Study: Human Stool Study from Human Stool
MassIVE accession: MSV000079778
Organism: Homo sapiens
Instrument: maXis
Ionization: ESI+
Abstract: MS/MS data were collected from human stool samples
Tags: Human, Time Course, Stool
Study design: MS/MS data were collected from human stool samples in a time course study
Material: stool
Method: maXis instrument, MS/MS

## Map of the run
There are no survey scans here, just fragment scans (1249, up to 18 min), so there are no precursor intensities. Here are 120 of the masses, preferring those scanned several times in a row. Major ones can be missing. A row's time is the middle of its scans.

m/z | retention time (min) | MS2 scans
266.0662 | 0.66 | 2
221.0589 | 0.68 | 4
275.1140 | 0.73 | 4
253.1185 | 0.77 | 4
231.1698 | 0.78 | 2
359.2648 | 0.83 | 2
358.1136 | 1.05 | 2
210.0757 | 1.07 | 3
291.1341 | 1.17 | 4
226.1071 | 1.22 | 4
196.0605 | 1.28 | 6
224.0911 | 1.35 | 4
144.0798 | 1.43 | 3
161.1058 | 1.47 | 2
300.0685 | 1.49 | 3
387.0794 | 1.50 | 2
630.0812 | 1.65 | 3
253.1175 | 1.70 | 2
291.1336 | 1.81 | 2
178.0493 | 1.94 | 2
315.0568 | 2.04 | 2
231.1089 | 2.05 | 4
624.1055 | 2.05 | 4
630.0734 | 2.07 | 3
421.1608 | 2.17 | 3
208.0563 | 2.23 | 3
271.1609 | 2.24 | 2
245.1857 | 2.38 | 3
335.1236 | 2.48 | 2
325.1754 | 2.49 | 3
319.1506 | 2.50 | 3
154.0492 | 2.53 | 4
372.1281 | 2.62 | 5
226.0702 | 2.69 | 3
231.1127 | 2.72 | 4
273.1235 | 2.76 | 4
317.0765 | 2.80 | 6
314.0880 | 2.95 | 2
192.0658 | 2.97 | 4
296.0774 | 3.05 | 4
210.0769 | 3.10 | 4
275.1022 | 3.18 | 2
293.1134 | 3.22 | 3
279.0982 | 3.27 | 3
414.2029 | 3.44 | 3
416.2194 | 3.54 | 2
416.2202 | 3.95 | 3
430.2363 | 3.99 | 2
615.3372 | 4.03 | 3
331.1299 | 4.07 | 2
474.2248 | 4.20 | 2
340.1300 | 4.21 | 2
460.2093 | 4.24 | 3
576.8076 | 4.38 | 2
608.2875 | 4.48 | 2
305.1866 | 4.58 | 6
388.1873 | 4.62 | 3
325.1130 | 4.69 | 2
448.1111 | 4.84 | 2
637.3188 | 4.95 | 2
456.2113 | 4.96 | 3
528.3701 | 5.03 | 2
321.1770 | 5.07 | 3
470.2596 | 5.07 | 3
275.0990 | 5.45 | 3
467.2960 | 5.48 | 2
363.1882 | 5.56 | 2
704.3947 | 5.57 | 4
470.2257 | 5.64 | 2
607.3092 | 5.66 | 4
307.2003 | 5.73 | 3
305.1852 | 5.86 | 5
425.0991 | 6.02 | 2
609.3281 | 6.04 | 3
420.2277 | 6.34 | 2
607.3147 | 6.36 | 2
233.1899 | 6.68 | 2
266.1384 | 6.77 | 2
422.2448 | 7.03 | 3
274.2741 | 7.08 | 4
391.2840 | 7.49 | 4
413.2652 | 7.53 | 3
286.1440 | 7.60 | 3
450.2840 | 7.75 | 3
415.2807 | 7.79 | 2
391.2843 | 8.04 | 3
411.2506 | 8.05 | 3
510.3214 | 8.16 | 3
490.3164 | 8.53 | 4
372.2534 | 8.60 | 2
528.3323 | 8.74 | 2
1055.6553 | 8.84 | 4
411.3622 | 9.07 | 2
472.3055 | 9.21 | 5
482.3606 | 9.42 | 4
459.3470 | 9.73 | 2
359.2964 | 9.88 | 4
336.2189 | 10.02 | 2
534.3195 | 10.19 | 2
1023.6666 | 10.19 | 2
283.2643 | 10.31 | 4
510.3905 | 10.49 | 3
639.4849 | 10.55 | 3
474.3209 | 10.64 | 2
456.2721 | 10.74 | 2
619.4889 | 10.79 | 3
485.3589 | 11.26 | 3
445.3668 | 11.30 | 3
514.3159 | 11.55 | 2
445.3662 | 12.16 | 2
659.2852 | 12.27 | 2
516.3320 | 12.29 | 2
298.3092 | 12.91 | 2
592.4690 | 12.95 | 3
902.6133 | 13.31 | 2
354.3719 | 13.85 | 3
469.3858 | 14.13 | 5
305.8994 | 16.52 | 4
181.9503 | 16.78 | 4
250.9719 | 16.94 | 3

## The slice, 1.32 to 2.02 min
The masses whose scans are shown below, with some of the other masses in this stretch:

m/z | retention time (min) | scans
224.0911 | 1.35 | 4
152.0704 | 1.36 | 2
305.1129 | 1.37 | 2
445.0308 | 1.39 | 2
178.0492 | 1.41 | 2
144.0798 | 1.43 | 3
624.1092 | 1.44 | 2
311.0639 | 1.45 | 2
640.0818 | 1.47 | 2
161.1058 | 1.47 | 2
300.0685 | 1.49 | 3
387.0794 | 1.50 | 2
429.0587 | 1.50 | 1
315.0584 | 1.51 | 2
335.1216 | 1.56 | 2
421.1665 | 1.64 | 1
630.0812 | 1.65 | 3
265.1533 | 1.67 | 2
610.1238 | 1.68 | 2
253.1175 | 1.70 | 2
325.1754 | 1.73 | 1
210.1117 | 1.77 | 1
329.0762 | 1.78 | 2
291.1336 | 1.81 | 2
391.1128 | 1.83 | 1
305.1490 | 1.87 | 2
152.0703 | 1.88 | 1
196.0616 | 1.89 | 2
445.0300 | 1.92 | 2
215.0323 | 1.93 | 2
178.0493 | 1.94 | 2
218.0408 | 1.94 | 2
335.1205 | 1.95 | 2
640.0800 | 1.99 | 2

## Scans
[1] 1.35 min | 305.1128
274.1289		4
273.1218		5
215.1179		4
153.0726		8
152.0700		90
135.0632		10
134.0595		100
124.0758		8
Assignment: C15H17N2O5+; most likely C15H16N2O5 as [M+H]+. No structure assigned. Class: Pyridines and derivatives.
Peak assignments:
- 124.0758: C7H10NO+
- 134.0595: C8H8NO+
- 152.0700: C8H10NO2+

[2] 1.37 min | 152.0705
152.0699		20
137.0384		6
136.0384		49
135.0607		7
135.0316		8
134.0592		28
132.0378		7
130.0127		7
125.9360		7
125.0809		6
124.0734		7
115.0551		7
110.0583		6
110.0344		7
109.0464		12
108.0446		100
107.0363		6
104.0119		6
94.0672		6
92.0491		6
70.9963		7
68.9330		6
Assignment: Ion formula C8H10NO2+; adduct and structure open.
Peak assignments:
- 92.0491: C6H6N+
- 108.0446: C6H6NO+
- 110.0583: C6H8NO+
- 124.0734: C7H10NO+
- 134.0592: C8H8NO+
- 136.0384: C7H6NO2+
- 152.0699: precursor

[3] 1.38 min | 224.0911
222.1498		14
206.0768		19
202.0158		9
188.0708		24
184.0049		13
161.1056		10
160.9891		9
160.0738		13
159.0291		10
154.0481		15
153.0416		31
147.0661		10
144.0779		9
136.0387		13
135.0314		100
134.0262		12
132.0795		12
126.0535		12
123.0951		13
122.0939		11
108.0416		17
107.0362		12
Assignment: Ion formula C11H14NO4+; adduct and structure open.
Peak assignments:
- 126.0535: C6H8NO2+
- 132.0795: C9H10N+
- 136.0387: C7H6NO2+
- 147.0661: C6H11O4+
- 154.0481: C7H8NO3+
- 160.0738: C10H10NO+
- 188.0708: C11H10NO2+

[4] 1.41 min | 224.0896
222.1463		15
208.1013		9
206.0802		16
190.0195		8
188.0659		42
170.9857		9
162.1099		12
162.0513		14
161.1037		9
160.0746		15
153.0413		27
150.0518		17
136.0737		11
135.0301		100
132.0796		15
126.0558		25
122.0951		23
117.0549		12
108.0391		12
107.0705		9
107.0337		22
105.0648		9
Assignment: Ion formula C11H14NO4+; adduct and structure open. This scan alone may not settle the call.
Peak assignments:
- 107.0337: C3H7O4+
- 117.0549: C5H9O3+
- 122.0951: C8H12N+
- 126.0558: C6H8NO2+
- 132.0796: C9H10N+
- 136.0737: C8H10NO+
- 160.0746: C10H10NO+
- 206.0802: C11H12NO3+

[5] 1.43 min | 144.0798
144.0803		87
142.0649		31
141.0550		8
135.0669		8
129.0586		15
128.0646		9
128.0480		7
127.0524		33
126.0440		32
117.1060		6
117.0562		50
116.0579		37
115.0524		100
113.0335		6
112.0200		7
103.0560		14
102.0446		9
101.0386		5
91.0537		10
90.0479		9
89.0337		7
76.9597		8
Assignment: Ion formula C10H10N+; adduct and structure open.
Peak assignments:
- 91.0537: C7H7+
- 101.0386: C8H5+
- 115.0524: C9H7+
- 127.0524: C10H7+
- 144.0803: precursor

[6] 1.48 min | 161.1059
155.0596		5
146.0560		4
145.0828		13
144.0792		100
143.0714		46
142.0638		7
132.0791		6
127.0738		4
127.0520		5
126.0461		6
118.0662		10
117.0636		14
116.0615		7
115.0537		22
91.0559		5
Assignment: Likely Tryptamine, NCCc1c[nH]c2ccccc12 (C10H12N2, [M+H]+).
Peak assignments:
- 115.0537: C9H7+
- 118.0662: C8H8N+
- 132.0791: C9H10N+
- 144.0792: C10H10N+
Chance of each structure for C10H12N2 [M+H]+:
- Tryptamine, NCCc1c[nH]c2ccccc12, p=82%
- other, p=18%

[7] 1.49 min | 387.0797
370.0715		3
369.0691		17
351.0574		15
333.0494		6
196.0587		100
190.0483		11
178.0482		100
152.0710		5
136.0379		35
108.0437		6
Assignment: C18H15N2O8+; most likely C18H14N2O8 as [M+H]+. No structure assigned. This scan alone may not settle the call.
Peak assignments:
- 108.0437: C6H6NO+
- 136.0379: C7H6NO2+
- 152.0710: C8H10NO2+
- 178.0482: C9H8NO3+
- 190.0483: C10H8NO3+
- 196.0587: C9H10NO4+
- 351.0574: C18H11N2O6+
- 369.0691: C18H13N2O7+

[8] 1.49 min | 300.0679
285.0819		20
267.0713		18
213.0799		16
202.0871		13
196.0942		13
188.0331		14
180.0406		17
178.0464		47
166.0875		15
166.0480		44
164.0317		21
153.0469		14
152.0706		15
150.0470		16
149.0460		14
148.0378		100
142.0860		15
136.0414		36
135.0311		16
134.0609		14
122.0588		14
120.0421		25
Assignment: Best ion formula, uncertain: C12H14NO8+. This scan alone may not settle the call.
Peak assignments:
- 122.0588: C7H8NO+
- 134.0609: C8H8NO+
- 148.0378: C8H6NO2+
- 152.0706: C8H10NO2+
- 166.0480: C8H8NO3+
- 166.0875: C9H12NO2+
- 188.0331: C10H6NO3+
Chance of each structure for C12H13NO8 [M+H]+:
- 2-(4,5-dimethoxy-2-nitrophenyl)butanedioic acid, COc1cc(C(CC(=O)O)C(=O)O)c([N+](=O)[O-])cc1OC, p=24%
- COc1cc(COCC(=O)C(=O)O)c([N+](=O)[O-])cc1OC (in silico), p=3%
- other, p=73%

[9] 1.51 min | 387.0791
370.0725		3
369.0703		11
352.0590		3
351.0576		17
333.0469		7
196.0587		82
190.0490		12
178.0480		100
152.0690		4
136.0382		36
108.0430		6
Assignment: Best ion formula, uncertain: C18H15N2O8+. This scan alone may not settle the call.
Peak assignments:
- 108.0430: C6H6NO+
- 136.0382: C7H6NO2+
- 178.0480: C9H8NO3+
- 190.0490: C10H8NO3+
- 196.0587: C9H10NO4+
- 351.0576: C18H11N2O6+
- 369.0703: C18H13N2O7+

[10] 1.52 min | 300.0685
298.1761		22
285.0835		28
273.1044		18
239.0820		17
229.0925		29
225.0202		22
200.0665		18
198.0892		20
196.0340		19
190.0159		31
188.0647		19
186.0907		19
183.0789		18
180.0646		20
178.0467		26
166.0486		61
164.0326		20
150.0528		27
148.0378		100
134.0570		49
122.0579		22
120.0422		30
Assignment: Best ion formula, uncertain: C12H14NO8+. This scan alone may not settle the call.
Peak assignments:
- 148.0378: C8H6NO2+
- 150.0528: C8H8NO2+
- 164.0326: C8H6NO3+
- 166.0486: C8H8NO3+
- 180.0646: C9H10NO3+
Chance of each structure for C12H13NO8 [M+H]+:
- 2-(4,5-dimethoxy-2-nitrophenyl)butanedioic acid, COc1cc(C(CC(=O)O)C(=O)O)c([N+](=O)[O-])cc1OC, p=21%
- COc1cc(COCC(=O)C(=O)O)c([N+](=O)[O-])cc1OC (in silico), p=3%
- other, p=76%

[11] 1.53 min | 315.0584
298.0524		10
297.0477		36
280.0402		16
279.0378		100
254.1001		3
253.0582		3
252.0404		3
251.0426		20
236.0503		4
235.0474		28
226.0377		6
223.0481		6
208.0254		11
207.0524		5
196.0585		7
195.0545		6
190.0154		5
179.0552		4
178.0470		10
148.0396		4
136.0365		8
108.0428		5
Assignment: C15H11N2O6+; most likely C15H10N2O6 as [M+H]+. No structure assigned.
Peak assignments:
- 108.0428: C6H6NO+
- 195.0545: C12H7N2O+
- 208.0254: C9H6NO5+
- 223.0481: C13H7N2O2+
- 297.0477: C15H9N2O5+

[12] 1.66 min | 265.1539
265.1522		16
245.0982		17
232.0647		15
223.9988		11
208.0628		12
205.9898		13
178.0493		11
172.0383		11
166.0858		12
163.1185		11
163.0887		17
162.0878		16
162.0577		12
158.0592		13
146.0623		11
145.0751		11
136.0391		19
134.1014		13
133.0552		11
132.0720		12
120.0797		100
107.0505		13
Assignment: Best ion formula, uncertain: C14H21N2O3+.

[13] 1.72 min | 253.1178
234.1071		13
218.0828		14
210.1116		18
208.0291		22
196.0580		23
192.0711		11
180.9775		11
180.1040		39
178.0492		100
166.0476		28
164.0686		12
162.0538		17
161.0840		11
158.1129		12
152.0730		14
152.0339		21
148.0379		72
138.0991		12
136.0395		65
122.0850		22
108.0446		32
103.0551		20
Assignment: Best ion formula, uncertain: C12H17N2O4+. This scan alone may not settle the call.
Peak assignments:
- 103.0551: C8H7+
- 108.0446: C6H6NO+
- 136.0395: C7H6NO2+
- 148.0379: C8H6NO2+
- 152.0339: C7H6NO3+
- 162.0538: C9H8NO2+
- 164.0686: C9H10NO2+
- 166.0476: C8H8NO3+
- 178.0492: C9H8NO3+
- 196.0580: C9H10NO4+
- 210.1116: C11H16NO3+
- 218.0828: C12H12NO3+

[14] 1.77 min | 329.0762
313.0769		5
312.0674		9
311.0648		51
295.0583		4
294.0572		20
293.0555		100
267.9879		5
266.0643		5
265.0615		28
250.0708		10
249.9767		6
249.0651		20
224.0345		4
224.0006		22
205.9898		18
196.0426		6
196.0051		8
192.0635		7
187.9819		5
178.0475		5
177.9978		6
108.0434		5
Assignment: C16H13N2O6+; most likely C16H12N2O6 as [M+H]+. No structure assigned.
Peak assignments:
- 108.0434: C6H6NO+
- 178.0475: C9H8NO3+
- 192.0635: C10H10NO3+
- 249.0651: C15H9N2O2+
- 265.0615: C15H9N2O3+
- 293.0555: C16H9N2O4+
- 311.0648: C16H11N2O5+
Chance of each structure for C16H12N2O6 [M+H]+:
- Actinocin, Cc1c2oc3c(C)ccc(C(=O)O)c3nc-2c(C(=O)O)c(N)c1=O, p=11%
- other, p=89%

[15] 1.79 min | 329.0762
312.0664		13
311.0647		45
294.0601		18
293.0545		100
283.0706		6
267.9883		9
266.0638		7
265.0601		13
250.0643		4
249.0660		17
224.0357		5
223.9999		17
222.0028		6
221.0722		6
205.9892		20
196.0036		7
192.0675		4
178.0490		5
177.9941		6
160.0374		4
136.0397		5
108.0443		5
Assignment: C16H13N2O6+; most likely C16H12N2O6 as [M+H]+. No structure assigned.
Peak assignments:
- 108.0443: C6H6NO+
- 136.0397: C7H6NO2+
- 160.0374: C9H6NO2+
- 178.0490: C9H8NO3+
- 221.0722: C14H9N2O+
- 249.0660: C15H9N2O2+
- 265.0601: C15H9N2O3+
- 283.0706: C15H11N2O4+
- 293.0545: C16H9N2O4+
- 311.0647: C16H11N2O5+
Chance of each structure for C16H12N2O6 [M+H]+:
- Actinocin, Cc1c2oc3c(C)ccc(C(=O)O)c3nc-2c(C(=O)O)c(N)c1=O, p=11%
- other, p=89%

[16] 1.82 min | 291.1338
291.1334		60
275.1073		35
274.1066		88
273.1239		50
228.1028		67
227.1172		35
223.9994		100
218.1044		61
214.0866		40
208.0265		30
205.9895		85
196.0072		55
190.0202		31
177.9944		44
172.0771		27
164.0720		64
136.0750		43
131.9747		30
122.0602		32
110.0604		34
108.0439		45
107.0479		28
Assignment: Best ion formula, uncertain: C15H19N2O4+.
Peak assignments:
- 107.0479: C7H7O+
- 108.0439: C6H6NO+
- 110.0604: C6H8NO+
- 122.0602: C7H8NO+
- 136.0750: C8H10NO+
- 164.0720: C9H10NO2+
- 172.0771: C11H10NO+
- 214.0866: C13H12NO2+
- 227.1172: C14H15N2O+
- 228.1028: C14H14NO2+
- 273.1239: C15H17N2O3+
- 274.1066: C15H16NO4+
- 291.1334: precursor

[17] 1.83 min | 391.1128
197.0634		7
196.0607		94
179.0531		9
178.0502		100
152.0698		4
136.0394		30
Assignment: Ion formula C18H19N2O8+; adduct and structure open. Class: Benzene and substituted derivatives.
Peak assignments:
- 136.0394: C7H6NO2+
- 152.0698: C8H10NO2+
- 178.0502: C9H8NO3+
- 196.0607: C9H10NO4+

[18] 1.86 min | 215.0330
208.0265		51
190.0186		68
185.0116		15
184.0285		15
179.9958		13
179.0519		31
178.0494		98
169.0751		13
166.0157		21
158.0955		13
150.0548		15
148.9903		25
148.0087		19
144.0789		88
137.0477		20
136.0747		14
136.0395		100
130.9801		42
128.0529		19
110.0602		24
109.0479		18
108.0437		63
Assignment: Likely calcium adduct ion: CaC6H11N2O4+.

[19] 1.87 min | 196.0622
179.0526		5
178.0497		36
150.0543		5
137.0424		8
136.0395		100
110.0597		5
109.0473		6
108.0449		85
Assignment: Tentative: N-Acetyl Mesalazine (C9H9NO4, [M+H]+), CC(=O)Nc1ccc(O)c(C(=O)O)c1, or a close isomer. Compound class: Benzenoids / Benzene and substituted derivatives.
Peak assignments:
- 108.0449: C6H6NO+
- 110.0597: C6H8NO+
- 136.0395: C7H6NO2+
- 150.0543: C8H8NO2+
- 178.0497: C9H8NO3+

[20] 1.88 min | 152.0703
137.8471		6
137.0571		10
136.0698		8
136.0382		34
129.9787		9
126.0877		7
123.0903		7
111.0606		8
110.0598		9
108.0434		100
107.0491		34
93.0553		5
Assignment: C8H10NO2+; most likely C8H9NO2 as [M+H]+. No structure assigned.
Peak assignments:
- 107.0491: C7H7O+
- 108.0434: C6H6NO+
- 110.0598: C6H8NO+
- 136.0382: C7H6NO2+

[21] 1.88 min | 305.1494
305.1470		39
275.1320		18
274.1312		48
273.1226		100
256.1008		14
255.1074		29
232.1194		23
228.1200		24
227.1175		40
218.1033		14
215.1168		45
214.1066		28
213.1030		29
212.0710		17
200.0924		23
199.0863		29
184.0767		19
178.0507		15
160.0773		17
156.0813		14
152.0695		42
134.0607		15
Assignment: Best ion formula, uncertain: C16H21N2O4+.
Peak assignments:
- 134.0607: C8H8NO+
- 152.0695: C8H10NO2+
- 156.0813: C11H10N+
- 178.0507: C9H8NO3+
- 184.0767: C12H10NO+
- 199.0863: C12H11N2O+
- 200.0924: C9H14NO4+
- 212.0710: C13H10NO2+
- 213.1030: C13H13N2O+
- 214.1066: C10H16NO4+
- 215.1168: C13H15N2O+
- 227.1175: C14H15N2O+
- 228.1200: C11H18NO4+
- 273.1226: C15H17N2O3+

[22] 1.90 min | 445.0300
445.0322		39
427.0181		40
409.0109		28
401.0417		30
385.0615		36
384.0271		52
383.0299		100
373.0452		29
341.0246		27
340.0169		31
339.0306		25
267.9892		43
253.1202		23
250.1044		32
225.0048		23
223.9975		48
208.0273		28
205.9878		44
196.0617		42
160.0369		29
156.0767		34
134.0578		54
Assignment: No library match. No confident formula. Mass differences fit H2O to 427.0181, 2 H2O to 409.0109, CO2 to 401.0417.

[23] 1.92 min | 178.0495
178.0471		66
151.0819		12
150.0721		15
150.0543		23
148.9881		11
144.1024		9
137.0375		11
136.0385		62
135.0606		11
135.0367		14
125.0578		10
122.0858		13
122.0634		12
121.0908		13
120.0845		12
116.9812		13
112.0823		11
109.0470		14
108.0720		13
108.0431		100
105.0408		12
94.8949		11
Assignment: Best ion formula, uncertain: C9H8NO3+.

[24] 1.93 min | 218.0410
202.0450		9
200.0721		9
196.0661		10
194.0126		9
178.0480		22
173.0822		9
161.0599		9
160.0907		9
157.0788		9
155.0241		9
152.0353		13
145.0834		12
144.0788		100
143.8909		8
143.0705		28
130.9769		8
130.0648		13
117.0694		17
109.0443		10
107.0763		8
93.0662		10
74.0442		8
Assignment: Ion formula C9H9NNaO4+; adduct and structure open. This ion alone may not settle the call. Much of the strong signal is not assigned to this ion.

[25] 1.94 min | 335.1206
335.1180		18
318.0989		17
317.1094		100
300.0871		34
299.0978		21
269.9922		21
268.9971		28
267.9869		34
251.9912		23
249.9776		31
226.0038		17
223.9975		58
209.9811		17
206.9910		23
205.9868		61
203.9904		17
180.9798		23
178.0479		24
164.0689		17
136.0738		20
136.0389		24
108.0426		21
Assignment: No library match. No confident formula. Mass differences fit H2O to 317.1094, 2 H2O to 299.0978.

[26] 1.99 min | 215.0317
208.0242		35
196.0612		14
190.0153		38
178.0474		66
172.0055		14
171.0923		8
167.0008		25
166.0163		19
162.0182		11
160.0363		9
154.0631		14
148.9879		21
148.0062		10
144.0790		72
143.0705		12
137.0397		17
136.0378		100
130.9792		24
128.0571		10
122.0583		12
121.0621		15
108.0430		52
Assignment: Likely calcium adduct ion: CaC6H11N2O4+. This scan alone may not settle the call.

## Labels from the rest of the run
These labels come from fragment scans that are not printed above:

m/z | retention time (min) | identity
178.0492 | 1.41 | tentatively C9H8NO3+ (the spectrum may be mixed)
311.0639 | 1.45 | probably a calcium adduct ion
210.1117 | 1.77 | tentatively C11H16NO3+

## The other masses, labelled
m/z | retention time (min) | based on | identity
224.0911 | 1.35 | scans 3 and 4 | C11H14NO4+
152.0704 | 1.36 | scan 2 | C8H10NO2+
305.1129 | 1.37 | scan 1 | probably C15H16N2O5 [M+H]+
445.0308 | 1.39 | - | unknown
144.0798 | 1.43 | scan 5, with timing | probably [M+H-NH3]+ of the molecule that gives 161.1058 (likely Tryptamine)
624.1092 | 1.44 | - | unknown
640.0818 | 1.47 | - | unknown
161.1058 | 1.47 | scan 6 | likely Tryptamine, C10H12N2 [M+H]+
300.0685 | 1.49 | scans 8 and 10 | tentatively C12H14NO8+
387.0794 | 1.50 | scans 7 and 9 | probably C18H14N2O8 [M+H]+
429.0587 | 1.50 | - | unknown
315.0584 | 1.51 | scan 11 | probably C15H10N2O6 [M+H]+
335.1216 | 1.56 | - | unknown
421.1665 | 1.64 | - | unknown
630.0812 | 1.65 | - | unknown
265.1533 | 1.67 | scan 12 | tentatively C14H21N2O3+
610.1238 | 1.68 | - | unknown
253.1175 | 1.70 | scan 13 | tentatively C12H17N2O4+
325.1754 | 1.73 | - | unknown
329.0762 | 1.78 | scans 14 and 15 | probably C16H12N2O6 [M+H]+
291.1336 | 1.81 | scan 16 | tentatively C15H19N2O4+
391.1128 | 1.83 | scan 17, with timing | probably [2M+H]+ of the molecule that gives 196.0616 (tentatively N-Acetyl Mesalazine or an isomer)
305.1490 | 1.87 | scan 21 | tentatively C16H21N2O4+
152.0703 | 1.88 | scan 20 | probably C8H9NO2 [M+H]+
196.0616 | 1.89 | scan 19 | tentatively N-Acetyl Mesalazine or an isomer, C9H9NO4 [M+H]+
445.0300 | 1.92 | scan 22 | unknown
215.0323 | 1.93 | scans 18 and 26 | probably a calcium adduct ion
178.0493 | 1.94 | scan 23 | tentatively C9H8NO3+
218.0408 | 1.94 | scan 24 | probably C9H9NNaO4+ (the spectrum may be mixed)
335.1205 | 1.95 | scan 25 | unknown
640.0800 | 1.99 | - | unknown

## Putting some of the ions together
- At 1.47 min, 2 masses probably come from one molecule, likely Tryptamine (C10H12N2): 161.1058 [M+H]+ and 144.0798 [M+H-NH3]+.
- At 1.89 min, 2 masses probably come from one molecule, tentatively N-Acetyl Mesalazine or an isomer (C9H9NO4): 196.0616 [M+H]+ and 391.1128 [2M+H]+.